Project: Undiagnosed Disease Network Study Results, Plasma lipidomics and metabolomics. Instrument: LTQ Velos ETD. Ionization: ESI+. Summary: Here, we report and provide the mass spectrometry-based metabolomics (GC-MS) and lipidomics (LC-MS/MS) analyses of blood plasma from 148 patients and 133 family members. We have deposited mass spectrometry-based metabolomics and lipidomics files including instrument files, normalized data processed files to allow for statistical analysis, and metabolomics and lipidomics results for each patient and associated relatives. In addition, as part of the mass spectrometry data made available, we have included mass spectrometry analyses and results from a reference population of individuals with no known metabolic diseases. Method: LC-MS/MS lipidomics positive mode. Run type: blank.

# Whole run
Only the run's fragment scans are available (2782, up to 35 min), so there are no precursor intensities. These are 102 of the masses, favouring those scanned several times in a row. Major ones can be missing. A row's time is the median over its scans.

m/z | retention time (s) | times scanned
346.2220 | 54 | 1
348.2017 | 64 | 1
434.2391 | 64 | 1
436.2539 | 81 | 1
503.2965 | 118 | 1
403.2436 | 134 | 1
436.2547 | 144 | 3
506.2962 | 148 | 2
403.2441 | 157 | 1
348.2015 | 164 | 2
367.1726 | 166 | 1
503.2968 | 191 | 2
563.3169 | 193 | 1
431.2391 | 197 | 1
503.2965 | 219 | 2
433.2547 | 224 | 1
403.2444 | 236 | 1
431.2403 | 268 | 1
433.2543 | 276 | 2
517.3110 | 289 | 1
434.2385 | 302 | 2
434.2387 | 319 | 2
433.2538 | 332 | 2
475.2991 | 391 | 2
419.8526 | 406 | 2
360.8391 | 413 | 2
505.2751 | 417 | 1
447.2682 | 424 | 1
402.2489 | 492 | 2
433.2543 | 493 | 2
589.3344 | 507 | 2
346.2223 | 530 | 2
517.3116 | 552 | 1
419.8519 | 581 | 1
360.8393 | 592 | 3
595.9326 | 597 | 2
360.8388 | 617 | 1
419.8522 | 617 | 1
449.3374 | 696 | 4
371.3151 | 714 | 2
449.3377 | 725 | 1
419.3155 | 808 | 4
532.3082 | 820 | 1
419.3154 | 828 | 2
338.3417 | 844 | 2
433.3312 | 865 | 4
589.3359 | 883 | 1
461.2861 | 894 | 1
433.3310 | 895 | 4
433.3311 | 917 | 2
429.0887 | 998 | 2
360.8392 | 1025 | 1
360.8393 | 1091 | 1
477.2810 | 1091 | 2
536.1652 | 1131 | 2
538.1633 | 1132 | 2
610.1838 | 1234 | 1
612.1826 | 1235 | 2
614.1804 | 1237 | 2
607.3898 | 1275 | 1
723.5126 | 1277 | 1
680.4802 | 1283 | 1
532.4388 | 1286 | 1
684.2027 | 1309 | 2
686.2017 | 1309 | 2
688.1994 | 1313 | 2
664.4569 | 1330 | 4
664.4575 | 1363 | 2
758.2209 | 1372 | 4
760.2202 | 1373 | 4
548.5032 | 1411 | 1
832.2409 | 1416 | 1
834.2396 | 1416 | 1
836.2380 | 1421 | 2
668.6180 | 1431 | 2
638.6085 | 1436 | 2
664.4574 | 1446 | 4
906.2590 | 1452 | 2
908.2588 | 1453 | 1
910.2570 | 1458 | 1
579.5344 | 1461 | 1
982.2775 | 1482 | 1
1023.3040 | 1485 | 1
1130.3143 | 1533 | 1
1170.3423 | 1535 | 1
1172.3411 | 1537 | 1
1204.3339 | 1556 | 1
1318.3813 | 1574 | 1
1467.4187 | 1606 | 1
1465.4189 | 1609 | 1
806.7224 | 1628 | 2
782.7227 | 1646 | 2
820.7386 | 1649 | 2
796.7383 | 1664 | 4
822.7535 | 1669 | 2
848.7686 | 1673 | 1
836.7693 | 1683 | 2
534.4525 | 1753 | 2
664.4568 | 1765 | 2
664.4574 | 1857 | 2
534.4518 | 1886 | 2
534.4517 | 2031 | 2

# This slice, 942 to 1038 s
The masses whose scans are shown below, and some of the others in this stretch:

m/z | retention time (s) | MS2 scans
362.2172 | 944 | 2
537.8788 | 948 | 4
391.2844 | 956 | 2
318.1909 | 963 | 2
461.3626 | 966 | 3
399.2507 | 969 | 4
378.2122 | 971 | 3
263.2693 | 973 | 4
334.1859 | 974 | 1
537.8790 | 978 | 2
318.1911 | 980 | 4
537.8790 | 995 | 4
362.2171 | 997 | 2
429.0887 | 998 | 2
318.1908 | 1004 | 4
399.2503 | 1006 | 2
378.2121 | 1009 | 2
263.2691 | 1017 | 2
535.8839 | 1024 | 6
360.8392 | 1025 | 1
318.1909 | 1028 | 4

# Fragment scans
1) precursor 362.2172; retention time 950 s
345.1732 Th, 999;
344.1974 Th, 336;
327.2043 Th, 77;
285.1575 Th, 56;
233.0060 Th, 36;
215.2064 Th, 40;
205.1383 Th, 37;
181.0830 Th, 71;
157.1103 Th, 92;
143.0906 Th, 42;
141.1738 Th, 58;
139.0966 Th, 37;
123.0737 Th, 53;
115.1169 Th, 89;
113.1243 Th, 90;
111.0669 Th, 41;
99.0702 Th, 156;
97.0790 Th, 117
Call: The ion is C17H32NO7+. This scan alone may not settle the call.

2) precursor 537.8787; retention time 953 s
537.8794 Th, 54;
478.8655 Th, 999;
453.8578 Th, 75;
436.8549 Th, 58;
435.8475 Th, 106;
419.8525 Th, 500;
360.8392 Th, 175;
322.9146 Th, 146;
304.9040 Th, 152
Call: Likely inorganic or metal-containing ion. Estimated probability 0.80.

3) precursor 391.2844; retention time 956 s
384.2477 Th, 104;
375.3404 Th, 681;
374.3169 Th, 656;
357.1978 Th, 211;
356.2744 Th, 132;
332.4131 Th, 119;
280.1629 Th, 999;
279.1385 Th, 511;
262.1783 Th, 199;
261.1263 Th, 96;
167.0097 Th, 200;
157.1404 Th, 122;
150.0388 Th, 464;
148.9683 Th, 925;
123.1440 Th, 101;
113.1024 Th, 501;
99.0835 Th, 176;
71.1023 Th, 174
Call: Tentative composition C24H39O4+. This scan alone may not settle the call. Some main peaks are unassigned, so the spectrum may be mixed.

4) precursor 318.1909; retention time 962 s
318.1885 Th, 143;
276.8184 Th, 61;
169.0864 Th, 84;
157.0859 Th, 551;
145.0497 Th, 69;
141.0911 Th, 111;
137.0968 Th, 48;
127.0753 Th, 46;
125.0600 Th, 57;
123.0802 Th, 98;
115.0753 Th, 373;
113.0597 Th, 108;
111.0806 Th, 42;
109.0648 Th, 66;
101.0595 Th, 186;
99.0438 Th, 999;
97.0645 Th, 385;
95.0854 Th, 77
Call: The ion is C15H28NO6+. Estimated probability 0.98.
Annotated peaks: 318.1885: precursor | 169.0864: C9H13O3+ | 157.0859: C8H13O3+ | 145.0497: C6H9O4+ | 141.0911: C8H13O2+ | 137.0968: C9H13O+ | 127.0753: C7H11O2+ | 125.0600: C7H9O2+ | 123.0802: C8H11O+ | 115.0753: C6H11O2+ | 113.0597: C6H9O2+ | 111.0806: C7H11O+ | 109.0648: C7H9O+ | 101.0595: C5H9O2+ | 99.0438: C5H7O2+ | 97.0645: C6H9O+ | 95.0854: C7H11+

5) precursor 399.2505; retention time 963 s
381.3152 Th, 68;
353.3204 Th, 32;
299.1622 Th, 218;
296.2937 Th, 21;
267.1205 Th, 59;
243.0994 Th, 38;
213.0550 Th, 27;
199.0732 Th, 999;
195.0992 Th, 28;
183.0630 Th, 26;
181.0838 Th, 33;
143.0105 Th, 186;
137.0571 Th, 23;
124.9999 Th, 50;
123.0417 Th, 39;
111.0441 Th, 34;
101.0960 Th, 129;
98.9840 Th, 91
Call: [M+H]+ of C18H39O7P. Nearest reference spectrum Tri(butoxyethyl)phosphate, C(CC)COCCOP(=O)(OCCOCCCC)OCCOCCCC; the fit is partial, so an isomer is as likely.
Annotated peaks: 299.1622: C12H28O6P+ | 243.0994: C8H20O6P+ | 199.0732: C6H16O5P+ | 143.0105: C2H8O5P+ | 124.9999: C2H6O4P+ | 101.0960: C6H13O+ | 98.9840: H4O4P+

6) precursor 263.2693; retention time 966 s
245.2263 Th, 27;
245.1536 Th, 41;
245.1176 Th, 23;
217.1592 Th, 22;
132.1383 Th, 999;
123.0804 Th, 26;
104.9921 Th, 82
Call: Tentative composition C14H35N2O2+. Estimated probability 0.74.
Annotated peaks: 132.1383: C7H18NO+

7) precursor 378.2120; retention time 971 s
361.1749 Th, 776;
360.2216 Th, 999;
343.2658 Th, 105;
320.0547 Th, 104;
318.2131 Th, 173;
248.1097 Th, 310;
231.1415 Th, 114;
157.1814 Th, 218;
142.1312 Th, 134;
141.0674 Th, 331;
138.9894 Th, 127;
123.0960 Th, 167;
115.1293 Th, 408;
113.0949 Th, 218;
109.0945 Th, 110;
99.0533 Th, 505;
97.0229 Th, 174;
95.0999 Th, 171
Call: Tentative composition C17H32NO8+. This scan alone may not settle the call.

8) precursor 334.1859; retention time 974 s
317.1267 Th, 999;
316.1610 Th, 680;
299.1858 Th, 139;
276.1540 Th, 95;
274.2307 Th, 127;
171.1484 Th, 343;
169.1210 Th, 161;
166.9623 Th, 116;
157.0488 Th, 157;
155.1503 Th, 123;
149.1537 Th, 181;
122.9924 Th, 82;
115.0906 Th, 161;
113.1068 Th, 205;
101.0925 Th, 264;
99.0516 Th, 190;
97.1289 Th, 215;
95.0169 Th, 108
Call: Small ions: 113.1068 C6H13N2+.

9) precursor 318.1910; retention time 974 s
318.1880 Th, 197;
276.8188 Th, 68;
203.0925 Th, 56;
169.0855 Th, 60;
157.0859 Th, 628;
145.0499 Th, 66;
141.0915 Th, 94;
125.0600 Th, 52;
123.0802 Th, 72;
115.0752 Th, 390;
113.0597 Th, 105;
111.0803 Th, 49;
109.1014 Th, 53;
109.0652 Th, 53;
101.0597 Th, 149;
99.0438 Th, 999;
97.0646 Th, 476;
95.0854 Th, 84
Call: The ion is C15H28NO6+. Estimated probability 0.99.
Annotated peaks: 318.1880: precursor | 169.0855: C9H13O3+ | 157.0859: C8H13O3+ | 145.0499: C6H9O4+ | 141.0915: C8H13O2+ | 125.0600: C7H9O2+ | 123.0802: C8H11O+ | 115.0752: C6H11O2+ | 113.0597: C6H9O2+ | 111.0803: C7H11O+ | 109.1014: C8H13+ | 109.0652: C7H9O+ | 101.0597: C5H9O2+ | 99.0438: C5H7O2+ | 97.0646: C6H9O+ | 95.0854: C7H11+

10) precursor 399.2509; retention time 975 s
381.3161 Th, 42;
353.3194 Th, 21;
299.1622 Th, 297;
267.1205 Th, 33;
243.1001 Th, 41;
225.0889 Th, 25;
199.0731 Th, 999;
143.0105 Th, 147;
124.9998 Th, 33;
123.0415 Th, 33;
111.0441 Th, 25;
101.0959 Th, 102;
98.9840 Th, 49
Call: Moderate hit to Tri(butoxyethyl)phosphate, CCCCOCCOP(=O)(OCCOCCCC)OCCOCCCC; C18H39O7P as [M+H]+. The formula is firmer than the structure.
Annotated peaks: 299.1622: C12H28O6P+ | 243.1001: C8H20O6P+ | 225.0889: C8H18O5P+ | 199.0731: C6H16O5P+ | 143.0105: C2H8O5P+ | 124.9998: C2H6O4P+ | 101.0959: C6H13O+ | 98.9840: H4O4P+

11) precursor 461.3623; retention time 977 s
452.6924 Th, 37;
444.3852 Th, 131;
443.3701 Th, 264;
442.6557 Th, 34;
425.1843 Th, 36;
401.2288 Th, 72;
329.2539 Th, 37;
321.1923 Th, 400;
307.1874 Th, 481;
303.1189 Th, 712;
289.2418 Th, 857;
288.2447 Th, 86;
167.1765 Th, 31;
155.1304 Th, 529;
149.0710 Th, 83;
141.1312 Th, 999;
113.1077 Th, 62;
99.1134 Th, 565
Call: The ion is C29H49O4+. This scan alone may not settle the call. Some main peaks are unassigned, so the spectrum may be mixed.

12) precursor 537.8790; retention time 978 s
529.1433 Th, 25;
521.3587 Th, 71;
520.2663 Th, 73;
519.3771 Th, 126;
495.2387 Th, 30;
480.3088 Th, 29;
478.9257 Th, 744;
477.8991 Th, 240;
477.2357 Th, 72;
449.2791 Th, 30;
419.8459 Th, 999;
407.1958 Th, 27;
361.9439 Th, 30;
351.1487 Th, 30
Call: Likely inorganic or metal-containing ion. Estimated probability 0.80.

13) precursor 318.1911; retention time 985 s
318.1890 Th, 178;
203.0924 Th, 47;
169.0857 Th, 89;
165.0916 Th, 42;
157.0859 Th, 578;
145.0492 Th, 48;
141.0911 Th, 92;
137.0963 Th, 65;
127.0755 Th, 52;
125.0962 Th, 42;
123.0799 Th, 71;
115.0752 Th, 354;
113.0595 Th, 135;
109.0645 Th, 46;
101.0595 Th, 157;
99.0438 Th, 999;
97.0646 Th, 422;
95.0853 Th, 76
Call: C15H28NO6+; most likely C15H24O6 as [M+NH4]+. No structure assigned. Estimated probability 0.93.
Annotated peaks: 318.1890: precursor | 169.0857: C9H13O3+ | 165.0916: C10H13O2+ | 157.0859: C8H13O3+ | 145.0492: C6H9O4+ | 141.0911: C8H13O2+ | 137.0963: C9H13O+ | 127.0755: C7H11O2+ | 125.0962: C8H13O+ | 123.0799: C8H11O+ | 115.0752: C6H11O2+ | 113.0595: C6H9O2+ | 109.0645: C7H9O+ | 101.0595: C5H9O2+ | 99.0438: C5H7O2+ | 97.0646: C6H9O+ | 95.0853: C7H11+

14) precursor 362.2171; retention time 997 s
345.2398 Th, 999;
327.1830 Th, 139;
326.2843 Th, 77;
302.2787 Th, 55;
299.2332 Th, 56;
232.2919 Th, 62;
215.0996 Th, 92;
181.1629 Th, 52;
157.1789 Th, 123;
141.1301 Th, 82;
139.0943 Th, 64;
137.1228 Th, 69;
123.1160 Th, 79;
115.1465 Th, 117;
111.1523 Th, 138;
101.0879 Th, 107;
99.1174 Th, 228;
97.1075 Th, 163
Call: Small ions: 123.1160 C9H15+, 99.1174 C7H15+.

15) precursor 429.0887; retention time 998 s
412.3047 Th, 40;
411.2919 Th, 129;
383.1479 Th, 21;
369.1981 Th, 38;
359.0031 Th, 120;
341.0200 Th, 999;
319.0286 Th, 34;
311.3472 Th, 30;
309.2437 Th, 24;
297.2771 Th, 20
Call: Tentative composition C17H11F6N6O+. Estimated probability 0.57.
Annotated peaks: 341.0200: C12H2F5N6O+ loss of C5H9F

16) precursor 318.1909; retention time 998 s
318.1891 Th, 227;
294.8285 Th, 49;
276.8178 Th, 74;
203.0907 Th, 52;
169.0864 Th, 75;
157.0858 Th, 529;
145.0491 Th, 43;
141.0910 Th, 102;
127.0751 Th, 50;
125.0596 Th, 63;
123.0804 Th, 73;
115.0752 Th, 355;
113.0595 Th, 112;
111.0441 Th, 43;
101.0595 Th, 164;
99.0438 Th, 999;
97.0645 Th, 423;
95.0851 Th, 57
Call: The ion is C15H28NO6+. Estimated probability 0.99.
Annotated peaks: 318.1891: precursor | 203.0907: C9H15O5+ | 169.0864: C9H13O3+ | 157.0858: C8H13O3+ | 145.0491: C6H9O4+ | 141.0910: C8H13O2+ | 127.0751: C7H11O2+ | 125.0596: C7H9O2+ | 123.0804: C8H11O+ | 115.0752: C6H11O2+ | 113.0595: C6H9O2+ | 111.0441: C6H7O2+ | 101.0595: C5H9O2+ | 99.0438: C5H7O2+ | 97.0645: C6H9O+ | 95.0851: C7H11+

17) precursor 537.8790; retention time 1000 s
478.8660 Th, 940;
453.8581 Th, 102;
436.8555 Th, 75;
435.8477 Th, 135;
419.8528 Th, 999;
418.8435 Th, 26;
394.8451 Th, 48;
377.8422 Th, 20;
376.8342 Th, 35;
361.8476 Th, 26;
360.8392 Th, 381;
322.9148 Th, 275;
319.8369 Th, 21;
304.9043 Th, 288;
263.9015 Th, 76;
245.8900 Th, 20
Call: Likely inorganic or metal-containing ion. Estimated probability 0.80.

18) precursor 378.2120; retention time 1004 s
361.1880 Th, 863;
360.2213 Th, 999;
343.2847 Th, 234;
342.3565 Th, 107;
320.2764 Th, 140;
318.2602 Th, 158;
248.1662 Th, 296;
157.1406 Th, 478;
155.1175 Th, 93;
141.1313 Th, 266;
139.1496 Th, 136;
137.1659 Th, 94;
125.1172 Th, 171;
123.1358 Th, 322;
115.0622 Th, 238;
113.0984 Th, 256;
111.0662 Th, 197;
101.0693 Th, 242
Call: Small ions: 111.0662 C4H7N4+.

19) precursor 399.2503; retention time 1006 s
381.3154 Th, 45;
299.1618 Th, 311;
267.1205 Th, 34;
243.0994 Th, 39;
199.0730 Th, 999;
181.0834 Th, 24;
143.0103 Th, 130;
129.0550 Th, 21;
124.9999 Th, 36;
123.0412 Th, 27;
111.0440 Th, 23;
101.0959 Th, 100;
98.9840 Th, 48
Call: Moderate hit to Tri(butoxyethyl)phosphate, CCCCOCCOP(=O)(OCCOCCCC)OCCOCCCC; C18H39O7P as [M+H]+. The formula is firmer than the structure.
Annotated peaks: 299.1618: C12H28O6P+ | 243.0994: C8H20O6P+ | 199.0730: C6H16O5P+ | 143.0103: C2H8O5P+ | 124.9999: C2H6O4P+ | 101.0959: C6H13O+ | 98.9840: H4O4P+

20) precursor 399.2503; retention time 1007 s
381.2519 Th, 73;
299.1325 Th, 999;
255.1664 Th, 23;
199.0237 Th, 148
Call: The ion is C18H40O7P+. This scan alone may not settle the call. Some main peaks are unassigned, so the spectrum may be mixed.

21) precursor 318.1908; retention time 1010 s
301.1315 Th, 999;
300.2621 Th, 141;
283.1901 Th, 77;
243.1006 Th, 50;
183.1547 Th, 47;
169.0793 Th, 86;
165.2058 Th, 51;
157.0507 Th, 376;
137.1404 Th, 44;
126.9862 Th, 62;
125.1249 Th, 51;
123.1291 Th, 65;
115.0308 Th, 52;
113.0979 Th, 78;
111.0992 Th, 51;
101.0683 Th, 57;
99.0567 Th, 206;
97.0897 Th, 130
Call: The ion is C15H28NO6+. This scan alone may not settle the call.

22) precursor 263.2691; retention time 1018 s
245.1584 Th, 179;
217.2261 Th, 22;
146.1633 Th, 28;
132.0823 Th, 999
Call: Tentative composition C14H35N2O2+. This scan alone may not settle the call. Some main peaks are unassigned, so the spectrum may be mixed.

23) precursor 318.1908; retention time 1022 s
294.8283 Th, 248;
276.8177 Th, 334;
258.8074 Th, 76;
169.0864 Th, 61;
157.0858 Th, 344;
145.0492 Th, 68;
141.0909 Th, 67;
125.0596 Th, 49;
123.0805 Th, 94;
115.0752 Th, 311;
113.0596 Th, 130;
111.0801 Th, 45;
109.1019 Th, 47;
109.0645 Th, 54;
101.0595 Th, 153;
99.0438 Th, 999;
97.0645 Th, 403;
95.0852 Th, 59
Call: C15H28NO6+; most likely C15H24O6 as [M+NH4]+. No structure assigned. Estimated probability 0.90.
Annotated peaks: 169.0864: C9H13O3+ | 157.0858: C8H13O3+ | 145.0492: C6H9O4+ | 141.0909: C8H13O2+ | 125.0596: C7H9O2+ | 123.0805: C8H11O+ | 115.0752: C6H11O2+ | 113.0596: C6H9O2+ | 111.0801: C7H11O+ | 109.1019: C8H13+ | 109.0645: C7H9O+ | 101.0595: C5H9O2+ | 99.0438: C5H7O2+ | 97.0645: C6H9O+ | 95.0852: C7H11+

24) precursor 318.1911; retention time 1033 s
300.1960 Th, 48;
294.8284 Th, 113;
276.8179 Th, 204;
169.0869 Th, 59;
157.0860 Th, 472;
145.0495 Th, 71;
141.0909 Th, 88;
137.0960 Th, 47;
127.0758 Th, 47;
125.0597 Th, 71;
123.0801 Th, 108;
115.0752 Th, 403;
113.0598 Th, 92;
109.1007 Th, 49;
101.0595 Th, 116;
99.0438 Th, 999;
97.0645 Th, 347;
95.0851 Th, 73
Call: C15H28NO6+; most likely C15H24O6 as [M+NH4]+. No structure assigned. Estimated probability 0.91.
Annotated peaks: 157.0860: C8H13O3+ | 145.0495: C6H9O4+ | 141.0909: C8H13O2+ | 137.0960: C9H13O+ | 127.0758: C7H11O2+ | 125.0597: C7H9O2+ | 123.0801: C8H11O+ | 115.0752: C6H11O2+ | 113.0598: C6H9O2+ | 109.1007: C8H13+ | 101.0595: C5H9O2+ | 99.0438: C5H7O2+ | 97.0645: C6H9O+ | 95.0851: C7H11+

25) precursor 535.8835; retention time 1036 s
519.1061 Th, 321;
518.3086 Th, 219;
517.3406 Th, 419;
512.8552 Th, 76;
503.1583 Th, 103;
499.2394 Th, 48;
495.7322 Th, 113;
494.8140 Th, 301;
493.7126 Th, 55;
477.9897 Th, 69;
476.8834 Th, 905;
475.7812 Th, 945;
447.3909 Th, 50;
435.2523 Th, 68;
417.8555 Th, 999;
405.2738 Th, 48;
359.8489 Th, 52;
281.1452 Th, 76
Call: Likely inorganic or metal-containing ion. This scan alone may not settle the call. Estimated probability 0.76.

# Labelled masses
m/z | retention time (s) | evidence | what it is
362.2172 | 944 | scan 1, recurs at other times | probably C17H32NO7+ (perhaps background, or a peak's tail)
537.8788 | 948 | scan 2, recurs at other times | probably an inorganic or metal-containing ion (perhaps background, or a peak's tail)
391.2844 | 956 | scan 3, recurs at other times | tentatively C24H39O4+ (the spectrum may be mixed) (perhaps background, or a peak's tail)
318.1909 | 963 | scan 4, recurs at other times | C15H28NO6+ (perhaps background, or a peak's tail)
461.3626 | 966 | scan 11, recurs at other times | probably C29H49O4+ (the spectrum may be mixed) (perhaps background, or a peak's tail)
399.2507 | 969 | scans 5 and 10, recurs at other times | tentatively Tri(butoxyethyl)phosphate or an isomer, C18H39O7P [M+H]+, usually a lab contaminant (perhaps background, or a peak's tail)
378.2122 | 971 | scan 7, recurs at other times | tentatively C17H32NO8+ (perhaps background, or a peak's tail)
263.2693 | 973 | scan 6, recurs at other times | tentatively C14H35N2O2+ (perhaps background, or a peak's tail)
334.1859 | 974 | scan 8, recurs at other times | unassigned (perhaps background, or a peak's tail)
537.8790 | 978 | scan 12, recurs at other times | probably an inorganic or metal-containing ion (perhaps background, or a peak's tail)
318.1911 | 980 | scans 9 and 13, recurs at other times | probably C15H24O6 [M+NH4]+ (perhaps background, or a peak's tail)
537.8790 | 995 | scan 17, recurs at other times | probably an inorganic or metal-containing ion (perhaps background, or a peak's tail)
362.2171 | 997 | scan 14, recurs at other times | unassigned (perhaps background, or a peak's tail)
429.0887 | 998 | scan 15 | tentatively C17H11F6N6O+
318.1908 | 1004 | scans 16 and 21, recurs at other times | C15H28NO6+ (perhaps background, or a peak's tail)
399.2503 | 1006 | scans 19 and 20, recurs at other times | tentatively Tri(butoxyethyl)phosphate or an isomer, C18H39O7P [M+H]+, usually a lab contaminant (perhaps background, or a peak's tail)
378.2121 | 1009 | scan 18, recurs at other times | unassigned (perhaps background, or a peak's tail)
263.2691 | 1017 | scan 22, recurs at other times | tentatively C14H35N2O2+ (the spectrum may be mixed) (perhaps background, or a peak's tail)
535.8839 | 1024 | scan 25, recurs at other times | probably an inorganic or metal-containing ion (perhaps background, or a peak's tail)
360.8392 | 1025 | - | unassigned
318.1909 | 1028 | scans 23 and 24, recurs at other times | probably C15H24O6 [M+NH4]+ (perhaps background, or a peak's tail)